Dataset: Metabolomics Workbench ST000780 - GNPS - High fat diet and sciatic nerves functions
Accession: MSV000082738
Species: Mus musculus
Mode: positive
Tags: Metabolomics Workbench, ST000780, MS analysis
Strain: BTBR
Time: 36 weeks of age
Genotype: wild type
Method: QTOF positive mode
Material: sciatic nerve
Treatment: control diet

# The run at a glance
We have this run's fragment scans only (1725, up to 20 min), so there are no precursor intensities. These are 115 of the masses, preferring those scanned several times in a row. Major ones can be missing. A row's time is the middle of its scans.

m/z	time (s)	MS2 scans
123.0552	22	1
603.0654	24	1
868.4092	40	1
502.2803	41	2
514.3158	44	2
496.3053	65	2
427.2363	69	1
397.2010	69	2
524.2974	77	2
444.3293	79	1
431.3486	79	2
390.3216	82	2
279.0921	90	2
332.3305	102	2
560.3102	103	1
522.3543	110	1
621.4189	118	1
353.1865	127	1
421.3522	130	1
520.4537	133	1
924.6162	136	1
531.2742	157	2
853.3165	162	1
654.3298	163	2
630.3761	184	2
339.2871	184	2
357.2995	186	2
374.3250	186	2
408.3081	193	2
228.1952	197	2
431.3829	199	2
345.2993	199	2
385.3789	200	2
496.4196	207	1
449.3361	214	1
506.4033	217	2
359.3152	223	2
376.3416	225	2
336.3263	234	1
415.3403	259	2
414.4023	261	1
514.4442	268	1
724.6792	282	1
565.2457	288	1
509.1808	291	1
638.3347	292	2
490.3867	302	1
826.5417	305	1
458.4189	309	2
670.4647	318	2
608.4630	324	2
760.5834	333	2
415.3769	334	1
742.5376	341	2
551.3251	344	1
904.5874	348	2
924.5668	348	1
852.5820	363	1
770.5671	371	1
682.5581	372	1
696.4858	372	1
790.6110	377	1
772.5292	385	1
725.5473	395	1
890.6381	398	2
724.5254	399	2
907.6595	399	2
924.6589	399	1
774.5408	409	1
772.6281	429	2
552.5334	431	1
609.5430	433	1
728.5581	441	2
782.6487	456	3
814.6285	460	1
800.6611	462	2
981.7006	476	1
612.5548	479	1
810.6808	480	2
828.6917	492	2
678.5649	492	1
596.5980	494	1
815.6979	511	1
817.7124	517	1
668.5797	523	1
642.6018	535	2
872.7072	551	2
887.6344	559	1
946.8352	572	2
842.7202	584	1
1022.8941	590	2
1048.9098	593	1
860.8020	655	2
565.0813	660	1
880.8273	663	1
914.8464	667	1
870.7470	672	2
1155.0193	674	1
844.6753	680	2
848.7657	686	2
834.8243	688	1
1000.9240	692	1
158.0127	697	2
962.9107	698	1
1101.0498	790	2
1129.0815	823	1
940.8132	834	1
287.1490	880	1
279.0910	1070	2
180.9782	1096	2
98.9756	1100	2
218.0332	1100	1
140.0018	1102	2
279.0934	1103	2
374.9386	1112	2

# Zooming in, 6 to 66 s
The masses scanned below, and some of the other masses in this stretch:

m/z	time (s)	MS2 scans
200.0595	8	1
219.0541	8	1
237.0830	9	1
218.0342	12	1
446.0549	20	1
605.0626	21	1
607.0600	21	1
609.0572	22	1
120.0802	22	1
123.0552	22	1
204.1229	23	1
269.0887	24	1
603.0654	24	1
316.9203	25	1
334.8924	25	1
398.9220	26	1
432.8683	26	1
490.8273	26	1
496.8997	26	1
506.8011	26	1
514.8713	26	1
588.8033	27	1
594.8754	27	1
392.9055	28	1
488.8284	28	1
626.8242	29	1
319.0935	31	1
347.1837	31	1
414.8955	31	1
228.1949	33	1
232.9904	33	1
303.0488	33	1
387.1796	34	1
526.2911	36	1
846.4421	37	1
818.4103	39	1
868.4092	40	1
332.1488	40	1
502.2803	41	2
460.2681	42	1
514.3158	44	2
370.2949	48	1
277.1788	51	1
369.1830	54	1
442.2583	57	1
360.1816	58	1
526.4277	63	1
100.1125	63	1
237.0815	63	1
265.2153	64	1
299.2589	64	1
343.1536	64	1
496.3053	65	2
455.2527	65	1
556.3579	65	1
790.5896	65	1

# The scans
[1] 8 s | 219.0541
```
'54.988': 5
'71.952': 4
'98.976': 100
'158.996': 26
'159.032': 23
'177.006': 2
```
Reads as metal adduct ion.

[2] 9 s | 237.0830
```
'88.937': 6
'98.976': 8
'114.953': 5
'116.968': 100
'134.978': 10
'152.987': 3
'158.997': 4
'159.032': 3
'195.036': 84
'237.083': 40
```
Reads as inorganic or metal-containing ion.

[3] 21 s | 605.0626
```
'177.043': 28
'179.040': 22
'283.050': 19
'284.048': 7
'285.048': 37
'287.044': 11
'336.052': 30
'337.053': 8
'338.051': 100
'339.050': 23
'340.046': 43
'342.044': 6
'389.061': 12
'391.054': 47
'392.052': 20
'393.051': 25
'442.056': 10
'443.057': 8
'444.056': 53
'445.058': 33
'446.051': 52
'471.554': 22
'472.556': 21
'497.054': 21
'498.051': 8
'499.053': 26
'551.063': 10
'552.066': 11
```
Reads as inorganic or metal-containing ion. This scan alone may not settle the call.

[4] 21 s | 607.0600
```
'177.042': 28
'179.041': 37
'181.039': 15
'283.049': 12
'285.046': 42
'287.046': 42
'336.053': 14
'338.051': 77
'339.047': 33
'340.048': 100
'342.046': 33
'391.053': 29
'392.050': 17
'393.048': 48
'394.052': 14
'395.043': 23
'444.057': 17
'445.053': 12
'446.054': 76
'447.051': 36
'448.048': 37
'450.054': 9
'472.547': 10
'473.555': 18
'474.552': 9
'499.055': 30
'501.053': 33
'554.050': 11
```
Reads as inorganic or metal-containing ion. This scan alone may not settle the call.

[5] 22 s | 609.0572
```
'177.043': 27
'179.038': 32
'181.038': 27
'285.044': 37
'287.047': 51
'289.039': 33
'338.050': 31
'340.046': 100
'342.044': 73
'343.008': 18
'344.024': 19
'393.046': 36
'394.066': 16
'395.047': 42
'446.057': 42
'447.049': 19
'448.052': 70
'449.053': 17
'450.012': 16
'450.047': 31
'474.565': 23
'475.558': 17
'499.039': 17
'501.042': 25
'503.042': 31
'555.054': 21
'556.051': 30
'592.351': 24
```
Reads as inorganic or metal-containing ion. This scan alone may not settle the call.

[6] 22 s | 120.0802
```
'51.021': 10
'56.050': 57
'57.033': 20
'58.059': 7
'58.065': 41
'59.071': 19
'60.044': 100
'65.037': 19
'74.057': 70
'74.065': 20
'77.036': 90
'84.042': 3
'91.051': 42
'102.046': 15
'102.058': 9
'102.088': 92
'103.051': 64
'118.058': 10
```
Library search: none. Formula: undetermined. Fragments with one fitting formula: 56.050 C3H6N+.

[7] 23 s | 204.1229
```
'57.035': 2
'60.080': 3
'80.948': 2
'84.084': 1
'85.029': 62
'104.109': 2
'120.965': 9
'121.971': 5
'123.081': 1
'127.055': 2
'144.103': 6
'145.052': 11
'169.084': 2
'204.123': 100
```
The ion is C9H18NO4+. This scan alone may not settle the call.
Peak formulas, by exact mass:
- 60.080 C3H10N+
- 85.029 C4H5O2+
- 144.103 C7H14NO2+ (loss of C2H4O2)
- 204.123 C9H18NO4+ precursor

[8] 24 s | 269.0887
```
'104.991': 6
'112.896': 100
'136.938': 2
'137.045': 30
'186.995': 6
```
The ion is C10H13N4O5+. Much of the strong signal is not assigned to this ion.

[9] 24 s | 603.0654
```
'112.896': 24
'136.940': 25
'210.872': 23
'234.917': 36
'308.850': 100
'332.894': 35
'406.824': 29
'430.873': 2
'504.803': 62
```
Reads as inorganic or metal-containing ion.

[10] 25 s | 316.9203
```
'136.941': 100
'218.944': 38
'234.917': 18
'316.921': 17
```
Reads as salt cluster ion (C4H9O8PNaK2+).

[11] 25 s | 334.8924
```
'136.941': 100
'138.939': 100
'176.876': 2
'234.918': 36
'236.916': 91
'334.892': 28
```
Reads as inorganic or metal-containing ion.

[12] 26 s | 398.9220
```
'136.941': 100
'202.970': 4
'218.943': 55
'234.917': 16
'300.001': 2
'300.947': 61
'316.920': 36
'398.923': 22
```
Reads as inorganic or metal-containing ion.

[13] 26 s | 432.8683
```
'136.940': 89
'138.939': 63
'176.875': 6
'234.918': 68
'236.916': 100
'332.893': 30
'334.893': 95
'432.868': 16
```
Reads as inorganic or metal-containing ion.

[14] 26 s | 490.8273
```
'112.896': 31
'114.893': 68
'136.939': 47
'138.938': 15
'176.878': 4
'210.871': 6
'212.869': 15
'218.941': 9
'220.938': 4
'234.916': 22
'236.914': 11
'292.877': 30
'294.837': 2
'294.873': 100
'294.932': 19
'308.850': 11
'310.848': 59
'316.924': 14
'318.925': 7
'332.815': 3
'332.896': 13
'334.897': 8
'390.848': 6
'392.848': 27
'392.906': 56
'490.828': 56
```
Reads as inorganic or metal-containing ion.

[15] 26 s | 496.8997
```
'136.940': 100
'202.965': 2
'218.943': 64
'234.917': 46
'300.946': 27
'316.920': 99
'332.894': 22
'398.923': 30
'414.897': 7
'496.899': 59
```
Reads as inorganic or metal-containing ion.

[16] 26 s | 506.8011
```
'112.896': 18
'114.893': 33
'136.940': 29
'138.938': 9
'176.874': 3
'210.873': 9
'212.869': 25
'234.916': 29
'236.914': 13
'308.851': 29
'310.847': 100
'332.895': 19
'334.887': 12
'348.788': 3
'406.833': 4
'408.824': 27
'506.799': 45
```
Reads as inorganic or metal-containing ion.

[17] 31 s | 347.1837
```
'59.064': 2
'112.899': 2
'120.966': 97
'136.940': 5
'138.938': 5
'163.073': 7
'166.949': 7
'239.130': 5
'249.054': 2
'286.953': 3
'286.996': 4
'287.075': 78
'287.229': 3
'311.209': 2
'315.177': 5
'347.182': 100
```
Best ion formula, uncertain: C18H28NaO5+. The call may need more than this one scan. Much of the strong signal is not assigned to this ion.

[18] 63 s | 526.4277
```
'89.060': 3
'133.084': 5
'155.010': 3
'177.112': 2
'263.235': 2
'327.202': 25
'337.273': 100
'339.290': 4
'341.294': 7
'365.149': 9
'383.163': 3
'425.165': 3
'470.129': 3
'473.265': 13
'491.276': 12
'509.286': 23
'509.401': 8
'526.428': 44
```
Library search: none. Formula candidates: C34H56NO3+, score 0.13.

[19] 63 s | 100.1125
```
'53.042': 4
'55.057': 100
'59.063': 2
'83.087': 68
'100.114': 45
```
The ion is C6H14N+.

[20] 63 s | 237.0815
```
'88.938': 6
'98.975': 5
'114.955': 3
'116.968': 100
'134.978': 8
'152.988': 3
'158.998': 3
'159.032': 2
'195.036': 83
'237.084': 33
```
Reads as inorganic or metal-containing ion.

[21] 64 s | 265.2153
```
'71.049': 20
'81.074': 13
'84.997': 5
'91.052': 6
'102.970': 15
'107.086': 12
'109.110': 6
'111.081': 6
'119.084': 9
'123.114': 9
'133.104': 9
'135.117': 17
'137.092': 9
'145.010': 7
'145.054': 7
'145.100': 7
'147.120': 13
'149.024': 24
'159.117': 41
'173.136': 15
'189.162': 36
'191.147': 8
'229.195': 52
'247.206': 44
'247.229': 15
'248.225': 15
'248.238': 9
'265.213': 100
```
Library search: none. Formula candidates: C17H29O2+, score 0.77. Assuming C17H29O2+: peaks explained: 247.206 C17H27O+, 229.195 C17H25+, 189.162 C14H21+, 145.100 C11H13+, 135.117 C10H15+, 111.081 C7H11O+, 107.086 C8H11+, 71.049 C4H7O+. Losses from the precursor: H2O to 247.206, 2 H2O to 229.195.

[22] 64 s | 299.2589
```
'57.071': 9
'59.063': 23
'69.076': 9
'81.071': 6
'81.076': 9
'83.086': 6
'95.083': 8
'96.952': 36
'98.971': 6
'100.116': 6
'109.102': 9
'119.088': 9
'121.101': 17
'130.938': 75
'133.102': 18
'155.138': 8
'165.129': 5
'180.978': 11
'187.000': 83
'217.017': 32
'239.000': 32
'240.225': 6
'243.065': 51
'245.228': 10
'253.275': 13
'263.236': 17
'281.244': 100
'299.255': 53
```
Best ion formula, uncertain: C18H35O3+.

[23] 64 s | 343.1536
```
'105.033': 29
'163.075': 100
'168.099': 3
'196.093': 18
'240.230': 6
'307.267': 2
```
Tentatively Di(propylene glycol) dibenzoate, CC(COCC(C)OC(=O)c1ccccc1)OC(=O)c1ccccc1 (C20H22O5, [M+H]+). Likely class: Benzene and substituted derivatives.
Candidates for C20H22O5 [M+H]+, with the chance of each:
- Di(propylene glycol) dibenzoate, CC(COCC(C)OC(=O)c1ccccc1)OC(=O)c1ccccc1 (0.67)
- 2-(2-benzoyloxypropoxy)propyl benzoate, CC(COC(=O)c1ccccc1)OCC(C)OC(=O)c1ccccc1 (0.09)
- 3-(3-benzoyloxypropoxy)propyl benzoate, O=C(OCCCOCCCOC(=O)c1ccccc1)c1ccccc1 (0.08)
- 2-(1-benzoyloxypropan-2-yloxy)propyl benzoate, CC(COC(=O)c1ccccc1)OC(C)COC(=O)c1ccccc1 (0.08)
- something else (0.08)
Peak formulas, by exact mass:
- 105.033 C7H5O+
- 163.075 C10H11O2+

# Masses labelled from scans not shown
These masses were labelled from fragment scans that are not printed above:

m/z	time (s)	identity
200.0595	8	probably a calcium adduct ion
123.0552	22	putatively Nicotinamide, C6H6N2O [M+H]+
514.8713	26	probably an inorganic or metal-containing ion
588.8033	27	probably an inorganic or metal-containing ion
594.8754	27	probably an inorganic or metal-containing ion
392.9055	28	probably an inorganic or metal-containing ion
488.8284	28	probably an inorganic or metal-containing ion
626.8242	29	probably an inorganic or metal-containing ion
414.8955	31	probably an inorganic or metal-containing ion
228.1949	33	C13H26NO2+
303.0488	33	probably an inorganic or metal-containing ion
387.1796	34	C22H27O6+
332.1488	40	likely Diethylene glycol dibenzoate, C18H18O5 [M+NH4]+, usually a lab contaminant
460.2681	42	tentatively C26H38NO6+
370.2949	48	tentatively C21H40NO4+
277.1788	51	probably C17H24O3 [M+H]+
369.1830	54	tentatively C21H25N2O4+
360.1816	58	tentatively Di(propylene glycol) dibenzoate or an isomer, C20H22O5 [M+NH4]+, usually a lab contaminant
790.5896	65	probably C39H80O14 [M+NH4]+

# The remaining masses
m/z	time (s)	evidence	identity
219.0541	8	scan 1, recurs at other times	probably a metal adduct ion (perhaps background, or a peak's tail)
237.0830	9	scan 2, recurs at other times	probably an inorganic or metal-containing ion (perhaps background, or a peak's tail)
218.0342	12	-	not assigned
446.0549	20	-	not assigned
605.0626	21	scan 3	probably an inorganic or metal-containing ion
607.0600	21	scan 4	probably an inorganic or metal-containing ion
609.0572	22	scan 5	probably an inorganic or metal-containing ion
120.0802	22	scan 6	not assigned
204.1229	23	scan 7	probably C9H18NO4+
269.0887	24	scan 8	probably C10H13N4O5+ (the spectrum may be mixed)
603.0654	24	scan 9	probably an inorganic or metal-containing ion
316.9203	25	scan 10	probably a salt cluster ion
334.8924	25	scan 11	probably an inorganic or metal-containing ion
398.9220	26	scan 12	probably an inorganic or metal-containing ion
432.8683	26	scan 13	probably an inorganic or metal-containing ion
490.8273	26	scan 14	probably an inorganic or metal-containing ion
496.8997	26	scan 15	probably an inorganic or metal-containing ion
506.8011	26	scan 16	probably an inorganic or metal-containing ion
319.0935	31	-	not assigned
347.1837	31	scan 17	tentatively C18H28NaO5+ (the spectrum may be mixed)
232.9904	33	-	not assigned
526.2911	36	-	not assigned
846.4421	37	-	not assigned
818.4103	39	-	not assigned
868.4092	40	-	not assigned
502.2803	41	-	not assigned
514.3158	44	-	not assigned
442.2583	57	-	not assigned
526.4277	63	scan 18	not assigned
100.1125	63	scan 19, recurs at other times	probably C6H14N+ (perhaps background, or a peak's tail)
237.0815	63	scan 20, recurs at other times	probably an inorganic or metal-containing ion (perhaps background, or a peak's tail)
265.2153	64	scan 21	not assigned
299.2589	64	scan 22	tentatively C18H35O3+
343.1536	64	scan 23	tentatively Di(propylene glycol) dibenzoate, C20H22O5 [M+H]+, usually a lab contaminant
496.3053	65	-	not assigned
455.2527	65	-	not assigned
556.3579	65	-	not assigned